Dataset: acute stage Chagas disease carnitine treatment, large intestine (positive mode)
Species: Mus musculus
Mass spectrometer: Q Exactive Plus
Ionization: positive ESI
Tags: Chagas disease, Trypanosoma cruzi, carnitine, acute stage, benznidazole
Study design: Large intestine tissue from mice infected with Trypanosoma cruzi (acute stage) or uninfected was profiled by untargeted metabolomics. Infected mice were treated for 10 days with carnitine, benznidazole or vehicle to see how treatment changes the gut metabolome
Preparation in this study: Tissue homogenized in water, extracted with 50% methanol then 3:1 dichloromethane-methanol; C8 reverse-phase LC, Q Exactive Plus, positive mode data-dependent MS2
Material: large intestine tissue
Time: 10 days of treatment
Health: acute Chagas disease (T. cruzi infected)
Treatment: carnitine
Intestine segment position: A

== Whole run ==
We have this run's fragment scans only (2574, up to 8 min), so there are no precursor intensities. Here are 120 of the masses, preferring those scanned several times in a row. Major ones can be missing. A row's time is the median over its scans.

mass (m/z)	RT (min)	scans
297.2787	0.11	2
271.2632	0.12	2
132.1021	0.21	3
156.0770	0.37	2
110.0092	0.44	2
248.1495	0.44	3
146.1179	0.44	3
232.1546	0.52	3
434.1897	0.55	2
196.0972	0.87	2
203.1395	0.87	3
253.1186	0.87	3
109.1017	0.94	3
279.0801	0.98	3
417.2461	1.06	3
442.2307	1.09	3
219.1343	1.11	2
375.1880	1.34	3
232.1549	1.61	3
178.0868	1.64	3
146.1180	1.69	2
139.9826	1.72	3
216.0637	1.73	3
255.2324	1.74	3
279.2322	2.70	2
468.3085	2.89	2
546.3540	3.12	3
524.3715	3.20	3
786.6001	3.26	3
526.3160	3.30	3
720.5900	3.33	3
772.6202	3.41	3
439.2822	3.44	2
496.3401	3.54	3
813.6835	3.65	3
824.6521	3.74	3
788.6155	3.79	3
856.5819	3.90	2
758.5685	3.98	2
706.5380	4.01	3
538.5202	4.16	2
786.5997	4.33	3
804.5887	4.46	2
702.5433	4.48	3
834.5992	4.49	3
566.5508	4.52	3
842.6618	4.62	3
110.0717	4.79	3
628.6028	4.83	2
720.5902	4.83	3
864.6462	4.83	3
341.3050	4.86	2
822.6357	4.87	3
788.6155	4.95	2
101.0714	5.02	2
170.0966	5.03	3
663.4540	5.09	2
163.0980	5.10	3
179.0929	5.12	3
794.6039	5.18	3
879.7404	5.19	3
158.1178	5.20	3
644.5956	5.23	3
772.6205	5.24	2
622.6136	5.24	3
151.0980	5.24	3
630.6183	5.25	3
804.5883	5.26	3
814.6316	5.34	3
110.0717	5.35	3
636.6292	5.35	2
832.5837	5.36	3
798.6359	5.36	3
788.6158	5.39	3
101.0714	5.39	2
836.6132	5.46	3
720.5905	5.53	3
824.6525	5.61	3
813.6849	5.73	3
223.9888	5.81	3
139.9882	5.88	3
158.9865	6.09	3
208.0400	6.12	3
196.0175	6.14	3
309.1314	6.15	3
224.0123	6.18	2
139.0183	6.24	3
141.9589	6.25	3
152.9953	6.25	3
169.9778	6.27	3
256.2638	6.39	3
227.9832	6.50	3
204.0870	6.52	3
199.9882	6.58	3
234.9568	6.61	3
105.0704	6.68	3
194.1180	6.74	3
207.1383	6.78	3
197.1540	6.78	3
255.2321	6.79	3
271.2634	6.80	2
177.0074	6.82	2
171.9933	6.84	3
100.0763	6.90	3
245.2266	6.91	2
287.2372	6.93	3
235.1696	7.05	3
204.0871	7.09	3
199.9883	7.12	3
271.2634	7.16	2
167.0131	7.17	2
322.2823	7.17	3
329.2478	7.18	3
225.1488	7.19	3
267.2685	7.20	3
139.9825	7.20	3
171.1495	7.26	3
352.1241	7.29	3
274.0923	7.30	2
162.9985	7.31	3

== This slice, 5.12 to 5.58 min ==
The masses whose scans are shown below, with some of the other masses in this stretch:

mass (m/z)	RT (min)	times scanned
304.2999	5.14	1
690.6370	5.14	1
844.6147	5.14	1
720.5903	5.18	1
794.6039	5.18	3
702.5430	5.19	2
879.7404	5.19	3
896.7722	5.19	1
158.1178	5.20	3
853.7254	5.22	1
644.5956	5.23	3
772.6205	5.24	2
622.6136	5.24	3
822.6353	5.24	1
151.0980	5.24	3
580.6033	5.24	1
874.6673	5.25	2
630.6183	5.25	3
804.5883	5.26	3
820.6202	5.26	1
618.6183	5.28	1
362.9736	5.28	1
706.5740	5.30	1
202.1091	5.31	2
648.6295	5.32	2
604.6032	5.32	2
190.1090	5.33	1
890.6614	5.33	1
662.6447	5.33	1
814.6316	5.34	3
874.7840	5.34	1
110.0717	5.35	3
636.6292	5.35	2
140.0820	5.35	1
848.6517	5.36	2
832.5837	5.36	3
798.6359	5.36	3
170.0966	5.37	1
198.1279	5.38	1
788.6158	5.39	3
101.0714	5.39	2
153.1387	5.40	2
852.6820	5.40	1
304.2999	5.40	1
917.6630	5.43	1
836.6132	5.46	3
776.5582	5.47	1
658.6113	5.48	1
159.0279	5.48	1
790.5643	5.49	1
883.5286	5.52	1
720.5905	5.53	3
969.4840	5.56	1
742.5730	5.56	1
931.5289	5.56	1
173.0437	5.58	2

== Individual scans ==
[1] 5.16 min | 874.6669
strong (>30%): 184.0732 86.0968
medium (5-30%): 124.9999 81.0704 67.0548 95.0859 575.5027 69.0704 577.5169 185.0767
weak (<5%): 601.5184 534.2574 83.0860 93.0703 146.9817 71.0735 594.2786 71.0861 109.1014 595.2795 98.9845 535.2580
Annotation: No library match. Formula: undetermined. Low-mass fragments fit 95.0859 C7H11+, 86.0968 C5H12N+, 81.0704 C6H9+, 69.0704 C5H9+, 67.0548 C5H7+.

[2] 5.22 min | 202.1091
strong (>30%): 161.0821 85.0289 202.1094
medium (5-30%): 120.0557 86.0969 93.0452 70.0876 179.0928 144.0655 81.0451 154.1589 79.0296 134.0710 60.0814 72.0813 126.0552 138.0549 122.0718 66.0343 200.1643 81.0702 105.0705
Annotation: Ion formula C10H12N5+; adduct and structure open. This scan alone may not settle the call. Confidence 0.97.
Peak assignments:
- m/z 202.1094 C10H12N5+ (precursor)
- m/z 161.0821 C8H9N4+
- m/z 134.0710 C7H8N3+
- m/z 122.0718 C6H8N3+
- m/z 120.0557 C6H6N3+
- m/z 93.0452 C5H5N2+
- m/z 81.0702 C6H9+
- m/z 81.0451 C4H5N2+
- m/z 79.0296 C4H3N2+
- m/z 66.0343 C4H4N+

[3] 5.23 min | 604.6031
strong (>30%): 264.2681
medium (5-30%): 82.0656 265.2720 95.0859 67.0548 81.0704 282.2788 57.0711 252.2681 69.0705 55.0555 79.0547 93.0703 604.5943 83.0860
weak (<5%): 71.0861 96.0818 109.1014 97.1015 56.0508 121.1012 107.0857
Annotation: The fragments point to ceramide: Cer 18:1;O2/22:0, C40H79NO3, [M+H-H2O]+.
Peak assignments:
- m/z 282.2788 C18H36NO+
- m/z 264.2681 C18H34N+
- m/z 252.2681 C17H34N+
- m/z 109.1014 C8H13+
- m/z 97.1015 C7H13+
- m/z 96.0818 C6H10N+
- m/z 95.0859 C7H11+
- m/z 93.0703 C7H9+
- m/z 83.0860 C6H11+
- m/z 82.0656 C5H8N+
- m/z 81.0704 C6H9+
- m/z 79.0547 C6H7+
- m/z 71.0861 C5H11+
- m/z 69.0705 C5H9+
- m/z 67.0548 C5H7+

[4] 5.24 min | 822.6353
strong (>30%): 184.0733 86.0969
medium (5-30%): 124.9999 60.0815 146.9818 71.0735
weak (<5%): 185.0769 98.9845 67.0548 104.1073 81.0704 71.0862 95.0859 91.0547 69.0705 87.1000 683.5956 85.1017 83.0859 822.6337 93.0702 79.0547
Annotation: Likely the lipid PC O-40:5 (C48H88NO7P, [M+H]+). Confidence 0.89.
Peak assignments:
- m/z 822.6337 C48H89NO7P+ (precursor)
- m/z 184.0733 C5H15NO4P+
- m/z 124.9999 C2H6O4P+
- m/z 86.0969 C5H12N+
- m/z 60.0815 C3H10N+

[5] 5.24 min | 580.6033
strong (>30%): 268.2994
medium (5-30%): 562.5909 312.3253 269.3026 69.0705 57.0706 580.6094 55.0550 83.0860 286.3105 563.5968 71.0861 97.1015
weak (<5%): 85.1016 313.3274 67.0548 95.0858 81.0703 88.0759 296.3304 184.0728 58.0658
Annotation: Ion C38H78NO2+, likely [M+H]+ of C38H77NO2; structure open. Confidence 0.92.
Peak assignments:
- m/z 580.6094 C38H78NO2+ (precursor)
- m/z 562.5909 C38H76NO+
- m/z 312.3253 C20H42NO+
- m/z 286.3105 C18H40NO+
- m/z 268.2994 C18H38N+
- m/z 97.1015 C7H13+
- m/z 85.1016 C6H13+
- m/z 83.0860 C6H11+
- m/z 71.0861 C5H11+
- m/z 69.0705 C5H9+
- m/z 67.0548 C5H7+
- m/z 57.0706 C4H9+
- m/z 55.0550 C4H7+
Ranked candidates for C38H77NO2 [M+H]+:
- N-[(2S,3R)-3-hydroxyoctadecan-2-yl]icosanamide, CCCCCCCCCCCCCCCCCCCC(=O)NC(C)C(O)CCCCCCCCCCCCCCC: 28%
- N-(1-hydroxyoctadecan-2-yl)icosanamide, CCCCCCCCCCCCCCCCCCCC(=O)NC(CO)CCCCCCCCCCCCCCCC: 7%
- other: 65%

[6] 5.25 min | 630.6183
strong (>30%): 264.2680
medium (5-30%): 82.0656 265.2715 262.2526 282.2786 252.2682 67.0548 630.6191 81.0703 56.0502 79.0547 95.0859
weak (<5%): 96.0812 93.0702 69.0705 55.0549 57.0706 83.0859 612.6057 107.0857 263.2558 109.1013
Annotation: ceramide; Cer 18:1;O2/24:1; C42H81NO3; [M+H-H2O]+. Double-bond positions are not determined.
Peak assignments:
- m/z 630.6191 C42H80NO2+ (precursor)
- m/z 282.2786 C18H36NO+
- m/z 264.2680 C18H34N+
- m/z 262.2526 C18H32N+
- m/z 252.2682 C17H34N+
- m/z 96.0812 C6H10N+
- m/z 95.0859 C7H11+
- m/z 93.0702 C7H9+
- m/z 82.0656 C5H8N+
- m/z 81.0703 C6H9+
- m/z 79.0547 C6H7+
- m/z 69.0705 C5H9+
- m/z 67.0548 C5H7+
- m/z 56.0502 C3H6N+

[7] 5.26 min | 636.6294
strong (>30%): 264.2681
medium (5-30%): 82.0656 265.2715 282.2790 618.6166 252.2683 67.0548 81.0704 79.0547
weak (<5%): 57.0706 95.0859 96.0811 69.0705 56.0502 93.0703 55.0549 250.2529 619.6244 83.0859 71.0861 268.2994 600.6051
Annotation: Lipid: Cer 18:1;O2/23:0 (C41H81NO3, [M+H]+).
Peak assignments:
- m/z 618.6166 C41H80NO2+
- m/z 282.2790 C18H36NO+
- m/z 264.2681 C18H34N+
- m/z 252.2683 C17H34N+
- m/z 96.0811 C6H10N+
- m/z 95.0859 C7H11+
- m/z 93.0703 C7H9+
- m/z 82.0656 C5H8N+
- m/z 81.0704 C6H9+
- m/z 79.0547 C6H7+
- m/z 69.0705 C5H9+
- m/z 67.0548 C5H7+
- m/z 57.0706 C4H9+
- m/z 56.0502 C3H6N+

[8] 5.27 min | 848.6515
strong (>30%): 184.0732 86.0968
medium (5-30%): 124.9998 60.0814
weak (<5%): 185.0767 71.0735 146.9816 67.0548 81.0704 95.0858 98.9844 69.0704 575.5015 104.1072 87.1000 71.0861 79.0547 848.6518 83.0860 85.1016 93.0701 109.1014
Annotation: Ion C50H91NO7P+, likely [M+H]+ of C50H90NO7P; structure open. Confidence 0.87.
Peak assignments:
- m/z 848.6518 C50H91NO7P+ (precursor)
- m/z 184.0732 C5H15NO4P+
- m/z 124.9998 C2H6O4P+
- m/z 86.0968 C5H12N+
- m/z 60.0814 C3H10N+

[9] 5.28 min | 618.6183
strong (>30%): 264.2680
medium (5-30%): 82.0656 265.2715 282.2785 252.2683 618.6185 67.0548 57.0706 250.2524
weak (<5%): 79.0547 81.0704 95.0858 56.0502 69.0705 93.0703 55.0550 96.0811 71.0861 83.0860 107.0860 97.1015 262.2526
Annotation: Comes out with scan 7, and the two masses fit one molecule, C41H81NO3, as [M+H]+ there and [M+H-H2O]+ here. Lipid: Cer 18:1;O2/23:0 (C41H81NO3, [M+H-H2O]+).
Peak assignments:
- m/z 618.6185 C41H80NO2+ (precursor)
- m/z 282.2785 C18H36NO+
- m/z 264.2680 C18H34N+
- m/z 252.2683 C17H34N+
- m/z 250.2524 C17H32N+
- m/z 95.0858 C7H11+
- m/z 93.0703 C7H9+
- m/z 82.0656 C5H8N+
- m/z 81.0704 C6H9+
- m/z 79.0547 C6H7+
- m/z 69.0705 C5H9+
- m/z 67.0548 C5H7+
- m/z 57.0706 C4H9+
- m/z 56.0502 C3H6N+

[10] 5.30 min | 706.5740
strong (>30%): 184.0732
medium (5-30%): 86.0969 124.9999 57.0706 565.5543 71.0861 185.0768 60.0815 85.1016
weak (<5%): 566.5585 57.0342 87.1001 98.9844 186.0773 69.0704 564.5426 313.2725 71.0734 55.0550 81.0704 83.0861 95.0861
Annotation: Ion formula C39H81NO7P+; adduct and structure open. Confidence 0.97.
Peak assignments:
- m/z 565.5543 C37H73O3+
- m/z 184.0732 C5H15NO4P+
- m/z 124.9999 C2H6O4P+
- m/z 86.0969 C5H12N+
- m/z 85.1016 C6H13+
- m/z 71.0861 C5H11+
- m/z 60.0815 C3H10N+
- m/z 57.0706 C4H9+

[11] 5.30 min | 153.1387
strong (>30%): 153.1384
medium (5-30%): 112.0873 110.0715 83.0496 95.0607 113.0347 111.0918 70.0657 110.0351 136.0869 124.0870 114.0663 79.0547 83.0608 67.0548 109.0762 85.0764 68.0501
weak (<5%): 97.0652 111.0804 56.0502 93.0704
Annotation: Ion formula probably C9H17N2+. This scan alone may not settle the call.

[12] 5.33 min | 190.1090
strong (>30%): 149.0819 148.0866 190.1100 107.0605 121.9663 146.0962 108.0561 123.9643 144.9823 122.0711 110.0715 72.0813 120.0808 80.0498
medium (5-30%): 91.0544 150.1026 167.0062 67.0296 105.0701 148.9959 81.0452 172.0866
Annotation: Ion formula C9H12N5+; adduct and structure open. Confidence 0.92.
Peak assignments:
- m/z 190.1100 C9H12N5+ (precursor)
- m/z 150.1026 C8H12N3+
- m/z 149.0819 C7H9N4+
- m/z 148.0866 C8H10N3+
- m/z 122.0711 C6H8N3+
- m/z 110.0715 C5H8N3+
- m/z 108.0561 C5H6N3+
- m/z 107.0605 C6H7N2+
- m/z 81.0452 C4H5N2+
- m/z 80.0498 C5H6N+
- m/z 67.0296 C3H3N2+

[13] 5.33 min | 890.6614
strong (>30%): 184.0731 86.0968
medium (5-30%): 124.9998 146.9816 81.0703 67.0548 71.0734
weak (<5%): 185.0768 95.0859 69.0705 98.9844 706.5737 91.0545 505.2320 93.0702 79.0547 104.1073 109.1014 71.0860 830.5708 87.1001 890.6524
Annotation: Ion formula probably C50H94NNaO8P+. Another ion of the same compound would help confirm this. Confidence 0.85.
Peak assignments:
- m/z 146.9816 C2H5NaO4P+
- m/z 95.0859 C7H11+
- m/z 86.0968 C5H12N+
- m/z 81.0703 C6H9+
- m/z 67.0548 C5H7+

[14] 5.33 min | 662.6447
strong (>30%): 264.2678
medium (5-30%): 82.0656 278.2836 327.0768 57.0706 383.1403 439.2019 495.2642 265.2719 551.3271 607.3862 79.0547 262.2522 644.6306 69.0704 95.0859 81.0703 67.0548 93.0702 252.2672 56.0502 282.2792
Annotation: Cer 18:1;O2/25:1, C43H83NO3, [M+H]+; ceramide by its class-specific fragments.
Peak assignments:
- m/z 282.2792 C18H36NO+
- m/z 278.2836 C19H36N+
- m/z 264.2678 C18H34N+
- m/z 262.2522 C18H32N+
- m/z 95.0859 C7H11+
- m/z 93.0702 C7H9+
- m/z 82.0656 C5H8N+
- m/z 81.0703 C6H9+
- m/z 79.0547 C6H7+
- m/z 69.0704 C5H9+
- m/z 67.0548 C5H7+
- m/z 57.0706 C4H9+
- m/z 56.0502 C3H6N+

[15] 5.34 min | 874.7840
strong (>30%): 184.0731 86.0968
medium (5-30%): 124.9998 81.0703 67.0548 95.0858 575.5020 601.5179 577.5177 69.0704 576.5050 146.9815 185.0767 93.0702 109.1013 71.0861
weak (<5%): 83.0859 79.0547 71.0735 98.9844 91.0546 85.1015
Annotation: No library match. Formula: undetermined. Low-mass fragments fit 109.1013 C8H13+, 95.0858 C7H11+, 93.0702 C7H9+, 86.0968 C5H12N+, 81.0703 C6H9+, 71.0861 C5H11+, 69.0704 C5H9+, 67.0548 C5H7+.

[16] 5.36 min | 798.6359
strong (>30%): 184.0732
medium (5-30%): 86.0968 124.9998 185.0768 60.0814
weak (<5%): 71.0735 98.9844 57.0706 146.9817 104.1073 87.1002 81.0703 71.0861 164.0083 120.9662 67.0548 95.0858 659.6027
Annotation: Likely the lipid PC O-38:3 (C46H88NO7P, [M+H]+). This scan alone may not settle the call. Confidence 0.78.
Peak assignments:
- m/z 184.0732 C5H15NO4P+
- m/z 124.9998 C2H6O4P+
- m/z 86.0968 C5H12N+
- m/z 60.0814 C3H10N+

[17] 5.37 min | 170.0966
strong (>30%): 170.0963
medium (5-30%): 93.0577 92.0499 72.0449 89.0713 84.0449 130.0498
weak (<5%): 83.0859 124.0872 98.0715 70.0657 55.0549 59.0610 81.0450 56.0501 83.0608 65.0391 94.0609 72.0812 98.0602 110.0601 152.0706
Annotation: Ion formula C12H12N+; adduct and structure open.

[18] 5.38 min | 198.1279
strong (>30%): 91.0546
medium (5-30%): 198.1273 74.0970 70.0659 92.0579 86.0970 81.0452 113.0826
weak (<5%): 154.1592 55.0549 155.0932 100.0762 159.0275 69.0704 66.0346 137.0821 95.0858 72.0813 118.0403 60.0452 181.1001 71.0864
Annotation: Ion formula C14H16N+; adduct and structure open. Confidence 1.00. Likely class: Benzene and substituted derivatives.
Peak assignments:
- m/z 198.1273 C14H16N+ (precursor)
- m/z 91.0546 C7H7+
- m/z 70.0659 C4H8N+
- m/z 55.0549 C4H7+

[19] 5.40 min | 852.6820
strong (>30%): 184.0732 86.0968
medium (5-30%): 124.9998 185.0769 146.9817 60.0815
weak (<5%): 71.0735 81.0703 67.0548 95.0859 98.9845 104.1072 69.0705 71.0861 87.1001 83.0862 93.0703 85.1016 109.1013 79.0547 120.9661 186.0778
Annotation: A weak lead: PC O-42:4, C50H94NO7P, [M+H]+. Confidence 0.68.
Peak assignments:
- m/z 184.0732 C5H15NO4P+
- m/z 124.9998 C2H6O4P+
- m/z 95.0859 C7H11+
- m/z 86.0968 C5H12N+
- m/z 81.0703 C6H9+
- m/z 67.0548 C5H7+
- m/z 60.0815 C3H10N+

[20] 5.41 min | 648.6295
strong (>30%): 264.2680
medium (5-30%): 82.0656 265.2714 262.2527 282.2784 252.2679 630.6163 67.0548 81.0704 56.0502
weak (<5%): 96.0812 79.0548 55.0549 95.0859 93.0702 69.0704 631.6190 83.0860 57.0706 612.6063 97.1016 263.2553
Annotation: Comes out with scan 6, and together they fit one molecule, C42H81NO3, as [M+H-H2O]+ there and [M+H]+ here. [M+H]+ of Cer 18:1;O2/24:1, C42H81NO3 (rule-based lipid annotation).
Peak assignments:
- m/z 282.2784 C18H36NO+
- m/z 264.2680 C18H34N+
- m/z 262.2527 C18H32N+
- m/z 252.2679 C17H34N+
- m/z 96.0812 C6H10N+
- m/z 95.0859 C7H11+
- m/z 93.0702 C7H9+
- m/z 82.0656 C5H8N+
- m/z 81.0704 C6H9+
- m/z 79.0548 C6H7+
- m/z 67.0548 C5H7+
- m/z 56.0502 C3H6N+
- m/z 55.0549 C4H7+

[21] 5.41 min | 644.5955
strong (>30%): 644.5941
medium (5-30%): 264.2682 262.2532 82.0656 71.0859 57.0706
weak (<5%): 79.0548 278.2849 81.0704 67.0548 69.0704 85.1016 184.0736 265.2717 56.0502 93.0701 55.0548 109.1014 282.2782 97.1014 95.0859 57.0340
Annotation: A weak lead: Cer 40:1;O2, C40H79NO3, [M+Na]+. Confidence 0.55.
Peak assignments:
- m/z 644.5941 C40H79NNaO3+ (precursor)
- m/z 278.2849 C19H36N+
- m/z 262.2532 C18H32N+
- m/z 109.1014 C8H13+
- m/z 97.1014 C7H13+
- m/z 95.0859 C7H11+
- m/z 93.0701 C7H9+
- m/z 85.1016 C6H13+
- m/z 82.0656 C5H8N+
- m/z 81.0704 C6H9+
- m/z 79.0548 C6H7+
- m/z 71.0859 C5H11+
- m/z 69.0704 C5H9+
- m/z 67.0548 C5H7+
- m/z 57.0706 C4H9+
- m/z 57.0340 C3H5O+
- m/z 56.0502 C3H6N+
- m/z 55.0548 C4H7+

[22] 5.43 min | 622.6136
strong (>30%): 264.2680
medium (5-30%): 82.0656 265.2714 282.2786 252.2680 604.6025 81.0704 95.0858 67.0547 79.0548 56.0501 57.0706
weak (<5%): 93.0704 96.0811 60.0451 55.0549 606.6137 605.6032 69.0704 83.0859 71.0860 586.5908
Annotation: Elutes with scan 21, and the two masses fit one molecule, C40H79NO3, as [M+Na]+ there and [M+H]+ here. Fragments are those of a ceramide. Mass fits Cer 18:1;O2/22:0, C40H79NO3, as [M+H]+. Double-bond positions are not determined.
Peak assignments:
- m/z 604.6025 C40H78NO2+
- m/z 282.2786 C18H36NO+
- m/z 264.2680 C18H34N+
- m/z 252.2680 C17H34N+
- m/z 96.0811 C6H10N+
- m/z 95.0858 C7H11+
- m/z 93.0704 C7H9+
- m/z 82.0656 C5H8N+
- m/z 81.0704 C6H9+
- m/z 79.0548 C6H7+
- m/z 67.0547 C5H7+
- m/z 57.0706 C4H9+
- m/z 56.0501 C3H6N+

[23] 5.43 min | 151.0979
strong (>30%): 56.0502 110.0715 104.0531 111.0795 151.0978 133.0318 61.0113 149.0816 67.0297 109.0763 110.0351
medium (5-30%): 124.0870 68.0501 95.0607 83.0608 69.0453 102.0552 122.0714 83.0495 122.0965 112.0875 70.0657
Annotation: Ion formula C7H11N4+; adduct and structure open. Confidence 0.92.
Peak assignments:
- m/z 151.0978 C7H11N4+ (precursor)
- m/z 124.0870 C6H10N3+
- m/z 122.0714 C6H8N3+
- m/z 112.0875 C5H10N3+
- m/z 110.0715 C5H8N3+
- m/z 109.0763 C6H9N2+
- m/z 95.0607 C5H7N2+
- m/z 83.0608 C4H7N2+
- m/z 70.0657 C4H8N+
- m/z 69.0453 C3H5N2+
- m/z 68.0501 C4H6N+
- m/z 67.0297 C3H3N2+
- m/z 56.0502 C3H6N+

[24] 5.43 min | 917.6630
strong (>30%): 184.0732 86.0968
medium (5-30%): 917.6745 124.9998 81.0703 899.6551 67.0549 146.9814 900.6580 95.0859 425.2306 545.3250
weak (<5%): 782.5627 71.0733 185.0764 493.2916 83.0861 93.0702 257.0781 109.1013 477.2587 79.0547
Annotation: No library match. Formula: undetermined. Neutral losses: H2O to 899.6551. Low-mass fragments fit 95.0859 C7H11+, 86.0968 C5H12N+, 81.0703 C6H9+, 67.0549 C5H7+.

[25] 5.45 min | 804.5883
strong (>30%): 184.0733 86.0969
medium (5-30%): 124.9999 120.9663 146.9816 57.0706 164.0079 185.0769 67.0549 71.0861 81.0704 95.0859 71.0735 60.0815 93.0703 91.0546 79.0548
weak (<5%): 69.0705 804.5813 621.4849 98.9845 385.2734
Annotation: Ion formula probably C47H83NO7P+.
Peak assignments:
- m/z 184.0733 C5H15NO4P+
- m/z 124.9999 C2H6O4P+
- m/z 95.0859 C7H11+
- m/z 93.0703 C7H9+
- m/z 91.0546 C7H7+
- m/z 86.0969 C5H12N+
- m/z 81.0704 C6H9+
- m/z 79.0548 C6H7+
- m/z 71.0861 C5H11+
- m/z 69.0705 C5H9+
- m/z 67.0549 C5H7+
- m/z 60.0815 C3H10N+
- m/z 57.0706 C4H9+

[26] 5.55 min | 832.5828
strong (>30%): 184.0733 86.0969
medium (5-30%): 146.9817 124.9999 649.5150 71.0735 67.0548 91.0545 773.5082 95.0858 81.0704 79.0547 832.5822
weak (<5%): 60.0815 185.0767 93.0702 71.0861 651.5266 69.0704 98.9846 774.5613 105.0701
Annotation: Ion formula probably C46H84NNaO8P+. Confidence 0.57.
Peak assignments:
- m/z 832.5822 C46H84NNaO8P+ (precursor)
- m/z 773.5082 C43H75NaO8P+
- m/z 146.9817 C2H5NaO4P+
- m/z 95.0858 C7H11+
- m/z 93.0702 C7H9+
- m/z 91.0545 C7H7+
- m/z 86.0969 C5H12N+
- m/z 81.0704 C6H9+
- m/z 79.0547 C6H7+
- m/z 71.0861 C5H11+
- m/z 67.0548 C5H7+
- m/z 60.0815 C3H10N+

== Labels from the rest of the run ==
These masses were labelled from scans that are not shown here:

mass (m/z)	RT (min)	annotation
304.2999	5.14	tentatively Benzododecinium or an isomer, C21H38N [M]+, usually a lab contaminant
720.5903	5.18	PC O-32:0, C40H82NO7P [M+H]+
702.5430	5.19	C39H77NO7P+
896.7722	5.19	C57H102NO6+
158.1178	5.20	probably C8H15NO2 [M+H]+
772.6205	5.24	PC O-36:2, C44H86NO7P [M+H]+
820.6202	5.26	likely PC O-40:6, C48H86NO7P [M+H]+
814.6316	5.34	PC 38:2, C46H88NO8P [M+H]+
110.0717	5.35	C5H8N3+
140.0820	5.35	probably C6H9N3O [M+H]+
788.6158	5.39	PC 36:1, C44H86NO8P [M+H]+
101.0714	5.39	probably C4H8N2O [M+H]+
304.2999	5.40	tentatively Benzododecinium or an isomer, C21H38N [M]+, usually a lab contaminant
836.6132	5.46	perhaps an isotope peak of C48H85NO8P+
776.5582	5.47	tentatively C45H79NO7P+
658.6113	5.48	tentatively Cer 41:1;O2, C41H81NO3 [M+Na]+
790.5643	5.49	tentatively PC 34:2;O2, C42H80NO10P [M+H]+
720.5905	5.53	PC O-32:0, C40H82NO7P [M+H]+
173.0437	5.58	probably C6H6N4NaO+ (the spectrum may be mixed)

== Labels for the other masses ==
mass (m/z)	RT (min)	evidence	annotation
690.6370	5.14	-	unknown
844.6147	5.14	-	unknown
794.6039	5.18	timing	probably [M+Na]+ of the molecule that gives 772.6205 (PC O-36:2)
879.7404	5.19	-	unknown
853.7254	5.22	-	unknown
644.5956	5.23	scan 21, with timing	probably [M+Na]+ of the molecule that gives 622.6136 (Cer 18:1;O2/22:0)
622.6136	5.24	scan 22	Cer 18:1;O2/22:0, C40H79NO3 [M+H]+
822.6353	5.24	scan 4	likely PC O-40:5, C48H88NO7P [M+H]+
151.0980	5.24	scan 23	C7H11N4+
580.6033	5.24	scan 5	probably C38H77NO2 [M+H]+
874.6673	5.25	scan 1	unknown
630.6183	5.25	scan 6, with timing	probably [M+H-H2O]+ of the molecule that gives 648.6295 (Cer 18:1;O2/24:1)
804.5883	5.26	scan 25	tentatively C47H83NO7P+
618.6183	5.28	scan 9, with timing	probably [M+H-H2O]+ of the molecule that gives 636.6292 (Cer 18:1;O2/23:0)
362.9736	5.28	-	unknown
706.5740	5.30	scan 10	C39H81NO7P+
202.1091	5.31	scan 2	probably C10H12N5+
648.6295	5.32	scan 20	Cer 18:1;O2/24:1, C42H81NO3 [M+H]+
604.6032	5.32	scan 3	Cer 18:1;O2/22:0, C40H79NO3 [M+H-H2O]+
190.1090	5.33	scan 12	C9H12N5+
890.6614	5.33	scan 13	tentatively C50H94NNaO8P+
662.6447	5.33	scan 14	Cer 18:1;O2/25:1, C43H83NO3 [M+H]+
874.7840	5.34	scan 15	unknown
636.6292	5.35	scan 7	Cer 18:1;O2/23:0, C41H81NO3 [M+H]+
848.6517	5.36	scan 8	probably C50H90NO7P [M+H]+
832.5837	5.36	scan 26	tentatively C46H84NNaO8P+
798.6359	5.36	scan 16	likely PC O-38:3, C46H88NO7P [M+H]+
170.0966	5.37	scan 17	probably C12H12N+
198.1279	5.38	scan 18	C14H16N+
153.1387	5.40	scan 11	tentatively C9H17N2+
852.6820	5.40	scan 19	tentatively PC O-42:4, C50H94NO7P [M+H]+
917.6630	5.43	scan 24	unknown
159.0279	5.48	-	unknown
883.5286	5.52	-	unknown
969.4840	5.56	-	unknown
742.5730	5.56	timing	probably [M+Na]+ of the molecule that gives 720.5905 (PC O-32:0)
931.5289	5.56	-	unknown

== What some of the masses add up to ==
- At 5.24 min, 2 masses probably come from one molecule, PC O-36:2 (C44H86NO7P): 772.6205 [M+H]+ and 794.6039 [M+Na]+.
- At 5.24 min, 2 masses probably come from one molecule, Cer 18:1;O2/22:0 (C40H79NO3): 622.6136 [M+H]+ and 644.5956 [M+Na]+.
- At 5.32 min, 2 masses probably come from one molecule, Cer 18:1;O2/24:1 (C42H81NO3): 648.6295 [M+H]+ and 630.6183 [M+H-H2O]+.
- At 5.35 min, 2 masses probably come from one molecule, Cer 18:1;O2/23:0 (C41H81NO3): 636.6292 [M+H]+ and 618.6183 [M+H-H2O]+.
- At 5.53 min, 2 masses probably come from one molecule, PC O-32:0 (C40H82NO7P): 720.5905 [M+H]+ and 742.5730 [M+Na]+.